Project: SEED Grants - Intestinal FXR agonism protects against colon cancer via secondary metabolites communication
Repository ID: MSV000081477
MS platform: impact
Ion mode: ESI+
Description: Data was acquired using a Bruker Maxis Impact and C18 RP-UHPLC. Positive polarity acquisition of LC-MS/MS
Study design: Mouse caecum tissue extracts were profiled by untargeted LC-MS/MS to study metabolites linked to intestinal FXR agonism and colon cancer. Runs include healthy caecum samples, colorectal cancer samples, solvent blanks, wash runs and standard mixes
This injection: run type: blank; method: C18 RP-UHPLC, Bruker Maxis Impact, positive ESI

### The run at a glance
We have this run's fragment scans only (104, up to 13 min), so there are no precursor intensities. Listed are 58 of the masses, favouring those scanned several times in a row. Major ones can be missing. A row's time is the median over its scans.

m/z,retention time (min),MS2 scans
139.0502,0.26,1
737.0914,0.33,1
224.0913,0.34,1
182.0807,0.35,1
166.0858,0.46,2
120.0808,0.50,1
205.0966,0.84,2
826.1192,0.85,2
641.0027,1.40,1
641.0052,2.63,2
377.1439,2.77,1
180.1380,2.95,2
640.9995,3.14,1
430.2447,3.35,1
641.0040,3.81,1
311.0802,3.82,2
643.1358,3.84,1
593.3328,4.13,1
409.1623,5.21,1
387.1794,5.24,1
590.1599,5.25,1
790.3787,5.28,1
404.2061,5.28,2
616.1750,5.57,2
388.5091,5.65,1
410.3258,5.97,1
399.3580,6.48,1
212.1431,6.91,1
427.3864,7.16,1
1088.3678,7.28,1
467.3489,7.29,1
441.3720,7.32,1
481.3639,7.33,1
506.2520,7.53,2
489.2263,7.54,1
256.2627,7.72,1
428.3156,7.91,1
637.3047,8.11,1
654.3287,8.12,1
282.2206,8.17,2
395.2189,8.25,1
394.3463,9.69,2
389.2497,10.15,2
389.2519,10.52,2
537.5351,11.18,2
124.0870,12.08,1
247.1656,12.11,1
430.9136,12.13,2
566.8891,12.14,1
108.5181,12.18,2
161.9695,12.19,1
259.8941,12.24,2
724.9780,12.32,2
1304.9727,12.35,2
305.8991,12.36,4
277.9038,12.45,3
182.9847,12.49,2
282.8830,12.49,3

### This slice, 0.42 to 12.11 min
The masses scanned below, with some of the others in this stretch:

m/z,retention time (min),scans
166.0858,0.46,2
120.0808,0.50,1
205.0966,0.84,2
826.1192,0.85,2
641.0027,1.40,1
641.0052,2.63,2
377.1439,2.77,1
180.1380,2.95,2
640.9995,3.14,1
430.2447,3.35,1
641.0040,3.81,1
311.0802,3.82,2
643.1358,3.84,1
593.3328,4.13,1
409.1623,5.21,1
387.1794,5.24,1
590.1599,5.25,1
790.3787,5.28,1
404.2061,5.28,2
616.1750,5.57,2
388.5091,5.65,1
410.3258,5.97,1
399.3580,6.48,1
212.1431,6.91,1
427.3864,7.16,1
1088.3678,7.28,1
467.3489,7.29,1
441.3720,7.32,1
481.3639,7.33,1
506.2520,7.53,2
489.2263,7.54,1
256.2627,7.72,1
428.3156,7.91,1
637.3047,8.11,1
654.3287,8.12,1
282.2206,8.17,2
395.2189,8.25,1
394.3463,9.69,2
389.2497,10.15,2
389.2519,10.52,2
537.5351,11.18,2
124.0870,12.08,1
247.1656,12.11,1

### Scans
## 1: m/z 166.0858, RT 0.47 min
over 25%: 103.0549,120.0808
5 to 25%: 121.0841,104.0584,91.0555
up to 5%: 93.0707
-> Likely Phenylalanine, NC(Cc1ccccc1)C(=O)O (C9H11NO2, [M+H]+). This scan alone may not settle the call. Confidence 0.89.
Possible structures for C9H11NO2 [M+H]+ (probability): 0.89 Phenylalanine, NC(Cc1ccccc1)C(=O)O | 0.11 not listed
Peak formulas, by exact mass: 93.0707 = C7H9+ from *Cc1ccccc1 | 103.0549 = C8H7+ loss of CH5NO2 | 120.0808 = C8H10N+ phenylalanine immonium

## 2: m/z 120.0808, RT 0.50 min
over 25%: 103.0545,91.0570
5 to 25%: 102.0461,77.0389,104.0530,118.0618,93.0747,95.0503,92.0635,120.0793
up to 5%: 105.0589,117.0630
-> Ion formula C8H10N+; adduct and structure open. This scan alone may not settle the call. Confidence 0.98.
Peak formulas, by exact mass: 77.0389 = C6H5+ loss of C2H5N | 102.0461 = C8H6+• | 103.0545 = C8H7+ loss of NH3 | 120.0793 = C8H10N+ precursor

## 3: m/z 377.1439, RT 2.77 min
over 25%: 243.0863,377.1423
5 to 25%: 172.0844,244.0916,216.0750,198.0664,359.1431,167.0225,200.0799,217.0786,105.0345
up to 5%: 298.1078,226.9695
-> Tentatively Riboflavin, Cc1cc2nc3c(=O)[nH]c(=O)nc-3n(CC(O)C(O)C(O)CO)c2cc1C (C17H20N4O6, [M+H]+). Confidence 0.54. Likely class: Pteridines and derivatives. This scan alone may not settle the call.
Possible structures for C17H20N4O6 [M+H]+ (probability): 0.54 Riboflavin, Cc1cc2nc3c(=O)[nH]c(=O)nc-3n(CC(O)C(O)C(O)CO)c2cc1C | 0.06 Cc1ccc2c(nc3c(=O)[nH]c(=O)nc-3n2CC(O)C(O)C(O)CO)c1C | 0.40 not listed
Peak formulas, by exact mass: 198.0664 = C11H8N3O+ | 377.1423 = C17H21N4O6+ precursor

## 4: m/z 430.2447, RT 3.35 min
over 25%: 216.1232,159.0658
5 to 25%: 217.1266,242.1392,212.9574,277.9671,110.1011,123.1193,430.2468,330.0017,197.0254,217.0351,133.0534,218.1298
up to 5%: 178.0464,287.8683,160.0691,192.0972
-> Ion formula probably C21H36NO8+. This scan alone may not settle the call. Confidence 0.72.
Peak formulas, by exact mass: 159.0658 = C7H11O4+ | 216.1232 = C10H18NO4+ | 217.0351 = C8H9O7+ | 242.1392 = C12H20NO4+ | 430.2468 = C21H36NO8+ precursor

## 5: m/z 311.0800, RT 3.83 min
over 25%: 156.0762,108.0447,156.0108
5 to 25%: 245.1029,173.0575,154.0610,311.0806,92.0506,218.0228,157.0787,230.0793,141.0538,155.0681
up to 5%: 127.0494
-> Likely Sulfadimethoxine, COc1cc(NS(=O)(=O)c2ccc(N)cc2)nc(OC)n1 (C12H14N4O4S, [M+H]+). Confidence 0.78. Likely class: Benzene and substituted derivatives.
Possible structures for C12H14N4O4S [M+H]+ (probability): 0.78 Sulfadimethoxine, COc1cc(NS(=O)(=O)c2ccc(N)cc2)nc(OC)n1 | 0.09 sulphamoprine, COc1cc(OC)nc(NS(=O)(=O)c2ccc(N)cc2)n1 | 0.05 Sulfadoxine, COc1ncnc(NS(=O)(=O)c2ccc(N)cc2)c1OC | 0.08 not listed
Peak formulas, by exact mass: 108.0447 = C6H6NO+ | 127.0494 = C5H7N2O2+ | 141.0538 = C7H9O3+ | 154.0610 = C6H8N3O2+ from *Nc1cc(OC)nc(OC)n1 | 156.0108 = C6H6NO2S+ from *S(=O)(=O)c1ccc(N)cc1 | 156.0762 = C6H10N3O2+ from *Nc1cc(OC)nc(OC)n1 | 173.0575 = C9H7N3O+• | 218.0228 = C6H8N3O4S+ from *S(=O)(=O)Nc1cc(OC)nc(OC)n1 | 245.1029 = C12H13N4O2+ loss of H2O2S | 311.0806 = C12H15N4O4S+ precursor

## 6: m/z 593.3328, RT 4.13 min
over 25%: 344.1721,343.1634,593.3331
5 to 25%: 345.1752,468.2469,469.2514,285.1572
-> Ion C33H45N4O6+, likely [M+H]+ of C33H44N4O6; structure open. Confidence 0.72. Likely class: Tetrapyrroles and derivatives.
Possible structures for C33H44N4O6 [M+H]+ (probability): 0.16 CCC1=C(C)C(Cc2[nH]c(C=C3N=C(CC4NC(=O)C(C)C4CC)C(C)=C3CCC(=O)O)c(CCC(=O)O)c2C)NC1=O (in silico) | 0.84 not listed
Peak formulas, by exact mass: 343.1634 = C19H23N2O4+ | 344.1721 = C19H24N2O4+• | 468.2469 = C26H34N3O5+ | 593.3331 = C33H45N4O6+ precursor

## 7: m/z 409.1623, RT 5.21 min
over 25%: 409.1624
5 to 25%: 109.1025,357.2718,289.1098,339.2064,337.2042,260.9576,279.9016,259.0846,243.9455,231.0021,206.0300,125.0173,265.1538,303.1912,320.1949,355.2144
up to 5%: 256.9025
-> Ion formula probably C22H26NaO6+. This scan alone may not settle the call.

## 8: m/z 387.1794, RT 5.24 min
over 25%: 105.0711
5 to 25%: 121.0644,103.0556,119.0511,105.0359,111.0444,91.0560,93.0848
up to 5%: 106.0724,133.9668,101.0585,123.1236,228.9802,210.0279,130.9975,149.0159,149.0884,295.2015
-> Ion formula C22H27O6+; adduct and structure open. This scan alone may not settle the call.

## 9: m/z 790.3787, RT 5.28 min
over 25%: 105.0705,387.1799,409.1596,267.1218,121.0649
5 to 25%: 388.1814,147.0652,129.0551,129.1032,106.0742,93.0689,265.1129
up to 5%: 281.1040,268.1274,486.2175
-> Ion formula probably C44H56NO12+. Another ion of the same compound would help confirm this. Confidence 0.69.
Peak formulas, by exact mass: 93.0689 = C7H9+ | 105.0705 = C8H9+ | 121.0649 = C8H9O+ | 129.0551 = C6H9O3+ | 147.0652 = C6H11O4+ | 267.1218 = C14H19O5+ | 387.1799 = C22H27O6+ | 409.1596 = C31H21O+

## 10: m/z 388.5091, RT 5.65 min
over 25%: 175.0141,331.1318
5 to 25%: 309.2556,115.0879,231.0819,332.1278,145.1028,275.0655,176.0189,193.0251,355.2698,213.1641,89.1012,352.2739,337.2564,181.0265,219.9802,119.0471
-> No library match. No confident formula.

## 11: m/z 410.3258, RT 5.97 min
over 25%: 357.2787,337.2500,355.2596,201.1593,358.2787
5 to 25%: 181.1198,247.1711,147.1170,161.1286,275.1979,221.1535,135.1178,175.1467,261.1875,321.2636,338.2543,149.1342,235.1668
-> Ion formula C24H44NO4+; adduct and structure open. This scan alone may not settle the call. Much of the strong signal is not assigned to this ion.

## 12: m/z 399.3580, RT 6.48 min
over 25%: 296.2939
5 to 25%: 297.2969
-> Likely pendecamaine, CCCCCCCCCCCCCCCC(=O)NCCC[N+](C)(C)CC(=O)[O-] or a close isomer (C23H46N2O3, [M+H]+). Confidence 0.80.
Peak formulas, by exact mass: 296.2939 = C19H38NO+

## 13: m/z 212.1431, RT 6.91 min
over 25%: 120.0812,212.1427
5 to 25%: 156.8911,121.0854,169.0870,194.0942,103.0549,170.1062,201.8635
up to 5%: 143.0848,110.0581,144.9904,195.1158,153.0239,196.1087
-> Ion C15H18N+, likely [M+H]+ of C15H17N; structure open. Confidence 0.90.
Peak formulas, by exact mass: 103.0549 = C8H7+ | 120.0812 = C8H10N+ loss of C7H8 | 143.0848 = C11H11+ loss of C4H7N | 195.1158 = C15H15+ loss of NH3 | 212.1427 = C15H18N+ precursor

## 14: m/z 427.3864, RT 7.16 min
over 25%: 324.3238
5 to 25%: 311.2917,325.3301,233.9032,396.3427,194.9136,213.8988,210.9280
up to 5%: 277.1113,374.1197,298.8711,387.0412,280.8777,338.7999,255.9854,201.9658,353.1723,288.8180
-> Ion formula C25H51N2O3+; adduct and structure open. This scan alone may not settle the call.

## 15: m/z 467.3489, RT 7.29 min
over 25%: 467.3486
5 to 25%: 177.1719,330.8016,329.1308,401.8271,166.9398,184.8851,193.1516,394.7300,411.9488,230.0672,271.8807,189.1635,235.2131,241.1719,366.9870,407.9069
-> Ion formula probably C29H48NaO3+. Another ion of the same compound would help confirm this.

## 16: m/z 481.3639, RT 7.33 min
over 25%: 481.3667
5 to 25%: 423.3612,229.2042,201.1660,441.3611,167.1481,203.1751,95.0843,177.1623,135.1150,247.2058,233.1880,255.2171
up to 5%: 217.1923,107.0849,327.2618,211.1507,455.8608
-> Ion formula C30H50NaO3+; adduct and structure open. This scan alone may not settle the call.

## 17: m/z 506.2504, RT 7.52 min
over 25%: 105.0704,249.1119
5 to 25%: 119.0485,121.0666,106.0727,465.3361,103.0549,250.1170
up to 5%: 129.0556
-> Tentatively Cc1ccc(C2OCC(C3OC(c4ccc(C)cc4)OC4COC(c5ccc(C)cc5)OC43)O2)cc1 or a related isomer (C30H32O6, [M+NH4]+). Confidence 0.51.
Possible structures for C30H32O6 [M+NH4]+ (probability): 0.19 Cc1ccc(C2OCC(C3OC(c4ccc(C)cc4)OC4COC(c5ccc(C)cc5)OC43)O2)cc1 | 0.81 not listed
Peak formulas, by exact mass: 103.0549 = C8H7+ | 105.0704 = C8H9+ | 119.0485 = C8H7O+ | 249.1119 = C14H17O4+

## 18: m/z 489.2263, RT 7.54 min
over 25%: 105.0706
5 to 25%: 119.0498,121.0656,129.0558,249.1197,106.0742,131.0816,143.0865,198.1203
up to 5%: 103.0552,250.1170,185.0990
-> Comes out with scan 17, and together they fit one molecule, C30H32O6, as [M+NH4]+ there and [M+H]+ here. The ion is then C30H33O6+.
Peak formulas, by exact mass: 105.0706 = C8H9+ | 119.0498 = C8H7O+ | 121.0656 = C8H9O+

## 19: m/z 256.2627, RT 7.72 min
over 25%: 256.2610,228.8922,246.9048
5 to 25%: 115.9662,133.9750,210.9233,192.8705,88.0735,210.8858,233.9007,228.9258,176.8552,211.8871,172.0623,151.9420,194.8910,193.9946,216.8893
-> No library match. No confident formula.

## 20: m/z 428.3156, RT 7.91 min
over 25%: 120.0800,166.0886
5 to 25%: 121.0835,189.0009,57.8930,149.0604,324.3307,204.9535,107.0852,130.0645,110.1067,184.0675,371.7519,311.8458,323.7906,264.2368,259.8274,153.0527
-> A weak lead: FA 18:2 amide of phenylalanine, C27H41NO3, [M+H]+. Confidence 0.50.
Peak formulas, by exact mass: 107.0852 = C8H11+ | 120.0800 = C8H10N+ | 130.0645 = C9H8N+ | 149.0604 = C9H9O2+

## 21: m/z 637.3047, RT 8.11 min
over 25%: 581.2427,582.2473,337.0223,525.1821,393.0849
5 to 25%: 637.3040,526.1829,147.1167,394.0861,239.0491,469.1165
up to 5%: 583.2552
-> Ion formula probably C33H51O8P2+. Confidence 0.58.
Possible structures for C33H50O8P2 [M+H]+ (probability): 0.47 CC(C)(C)c1ccc(OP2(=O)OCC3(CO2)COP(=O)(Oc2ccc(C(C)(C)C)cc2C(C)(C)C)OC3)c(C(C)(C)C)c1 | 0.53 not listed
Peak formulas, by exact mass: 147.1167 = C11H15+ | 337.0223 = C11H15O8P2+ | 393.0849 = C15H23O8P2+ | 469.1165 = C21H27O8P2+ | 525.1821 = C25H35O8P2+ | 581.2427 = C29H43O8P2+ loss of C4H8 | 583.2552 = C29H45O8P2+ loss of C4H6 | 637.3040 = C33H51O8P2+ precursor

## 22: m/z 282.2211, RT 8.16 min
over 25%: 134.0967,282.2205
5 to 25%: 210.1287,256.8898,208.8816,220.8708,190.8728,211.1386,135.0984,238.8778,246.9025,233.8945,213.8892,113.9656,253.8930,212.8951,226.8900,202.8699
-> Ion C20H28N+, likely [M+H]+ of C20H27N; structure open. Confidence 0.83.
Possible structures for C20H27N [M+H]+ (probability): 0.45 DBDPA, CC(C)(C)c1ccc(Nc2ccc(C(C)(C)C)cc2)cc1 | 0.27 N-phenyl-4-(2,4,4-trimethylpentan-2-yl)aniline, CC(C)(C)CC(C)(C)c1ccc(Nc2ccccc2)cc1 | 0.28 not listed
Peak formulas, by exact mass: 134.0967 = C9H12N+ | 282.2205 = C20H28N+ precursor

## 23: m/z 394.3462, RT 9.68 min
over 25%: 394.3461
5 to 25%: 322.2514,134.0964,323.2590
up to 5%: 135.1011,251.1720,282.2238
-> Tentatively DODPA, CC(C)(C)CC(C)(C)c1ccc(Nc2ccc(C(C)(C)CC(C)(C)C)cc2)cc1 (C28H43N, [M+H]+). Confidence 0.69.
Possible structures for C28H43N [M+H]+ (probability): 0.69 DODPA, CC(C)(C)CC(C)(C)c1ccc(Nc2ccc(C(C)(C)CC(C)(C)C)cc2)cc1 | 0.12 CCCCCC(C)(C)c1ccc(Nc2ccc(C(C)(C)CCCCC)cc2)cc1 | 0.04 CCC(C)(C)C(C)(C)c1ccc(Nc2ccc(C(C)(C)C(C)(C)CC)cc2)cc1 | 0.15 not listed
Peak formulas, by exact mass: 134.0964 = C9H12N+ | 322.2514 = C23H32N+ loss of C5H12 | 323.2590 = C23H33N+• | 394.3461 = C28H44N+ precursor

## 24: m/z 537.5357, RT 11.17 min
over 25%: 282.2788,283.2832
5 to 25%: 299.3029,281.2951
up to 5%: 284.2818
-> Ion C34H69N2O2+, likely [M+H]+ of C34H68N2O2; structure open. This scan alone may not settle the call. Confidence 0.93.
Possible structures for C34H68N2O2 [M+H]+ (probability): 0.45 N-[2-(hexadecanoylamino)ethyl]hexadecanamide, CCCCCCCCCCCCCCCC(=O)NCCNC(=O)CCCCCCCCCCCCCCC | 0.55 not listed
Peak formulas, by exact mass: 281.2951 = C18H37N2+ | 282.2788 = C18H36NO+

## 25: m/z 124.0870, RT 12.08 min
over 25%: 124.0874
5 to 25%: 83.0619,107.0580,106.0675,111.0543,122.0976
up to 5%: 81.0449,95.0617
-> Ion formula C6H10N3+; adduct and structure open. This scan alone may not settle the call.

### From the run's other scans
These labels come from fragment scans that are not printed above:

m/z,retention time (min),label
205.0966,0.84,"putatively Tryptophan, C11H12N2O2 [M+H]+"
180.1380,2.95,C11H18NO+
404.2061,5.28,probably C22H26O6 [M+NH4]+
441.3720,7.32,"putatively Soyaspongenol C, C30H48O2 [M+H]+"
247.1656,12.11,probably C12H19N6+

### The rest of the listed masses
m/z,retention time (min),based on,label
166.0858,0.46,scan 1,"likely Phenylalanine, C9H11NO2 [M+H]+"
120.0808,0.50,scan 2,probably C8H10N+
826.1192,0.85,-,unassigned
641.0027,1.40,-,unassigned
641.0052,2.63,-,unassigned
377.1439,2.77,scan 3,"tentatively Riboflavin, C17H20N4O6 [M+H]+"
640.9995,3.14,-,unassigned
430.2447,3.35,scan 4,tentatively C21H36NO8+
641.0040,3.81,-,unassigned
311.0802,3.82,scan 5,"likely Sulfadimethoxine, C12H14N4O4S [M+H]+, often an added standard"
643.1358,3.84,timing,"probably [2M+Na]+ of the molecule that gives 311.0802 (likely Sulfadimethoxine), often an added standard"
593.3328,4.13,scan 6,probably C33H44N4O6 [M+H]+
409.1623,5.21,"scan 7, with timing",probably [M+Na]+ of the molecule that gives 404.2061 (C22H26O6)
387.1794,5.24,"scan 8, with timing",probably [M+H]+ of the molecule that gives 404.2061 (C22H26O6)
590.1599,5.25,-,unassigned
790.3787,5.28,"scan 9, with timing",probably [2M+NH4]+ of the molecule that gives 404.2061 (C22H26O6)
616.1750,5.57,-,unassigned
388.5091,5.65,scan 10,unassigned
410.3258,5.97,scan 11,probably C24H44NO4+ (the spectrum may be mixed)
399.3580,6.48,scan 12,"likely pendecamaine or an isomer, C23H46N2O3 [M+H]+, usually a lab contaminant"
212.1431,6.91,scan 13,probably C15H17N [M+H]+
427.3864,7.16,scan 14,probably C25H51N2O3+
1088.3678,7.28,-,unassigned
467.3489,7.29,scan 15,tentatively C29H48NaO3+
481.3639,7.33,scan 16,probably C30H50NaO3+
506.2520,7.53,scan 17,"tentatively Cc1ccc(C2OCC(C3OC(c4ccc(C)cc4)OC4COC(c5ccc(C)cc5)OC43)O2)cc1 or an isomer, C30H32O6 [M+NH4]+, usually a lab contaminant"
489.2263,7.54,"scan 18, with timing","probably [M+H]+ of the molecule that gives 506.2520 (C30H32O6), usually a lab contaminant"
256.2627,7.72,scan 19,unassigned
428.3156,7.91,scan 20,"tentatively FA 18:2 amide of phenylalanine, C27H41NO3 [M+H]+"
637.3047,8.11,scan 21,tentatively C33H51O8P2+
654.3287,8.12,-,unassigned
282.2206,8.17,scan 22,probably C20H27N [M+H]+
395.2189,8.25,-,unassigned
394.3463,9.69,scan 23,"tentatively DODPA, C28H43N [M+H]+, usually a lab contaminant"
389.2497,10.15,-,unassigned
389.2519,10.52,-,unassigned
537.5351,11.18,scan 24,probably C34H68N2O2 [M+H]+
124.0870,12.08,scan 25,probably C6H10N3+

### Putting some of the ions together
- At 3.82 min, 2 masses probably come from one molecule, likely Sulfadimethoxine (C12H14N4O4S), often an added standard: 311.0802 [M+H]+ and 643.1358 [2M+Na]+.
- At 5.28 min, 4 masses probably come from one molecule, C22H26O6: 404.2061 [M+NH4]+, 387.1794 [M+H]+, 409.1623 [M+Na]+ and 790.3787 [2M+NH4]+.
- At 7.53 min, 2 masses probably come from one molecule, tentatively Cc1ccc(C2OCC(C3OC(c4ccc(C)cc4)OC4COC(c5ccc(C)cc5)OC43)O2)cc1 or an isomer (C30H32O6), usually a lab contaminant: 506.2520 [M+NH4]+ and 489.2263 [M+H]+.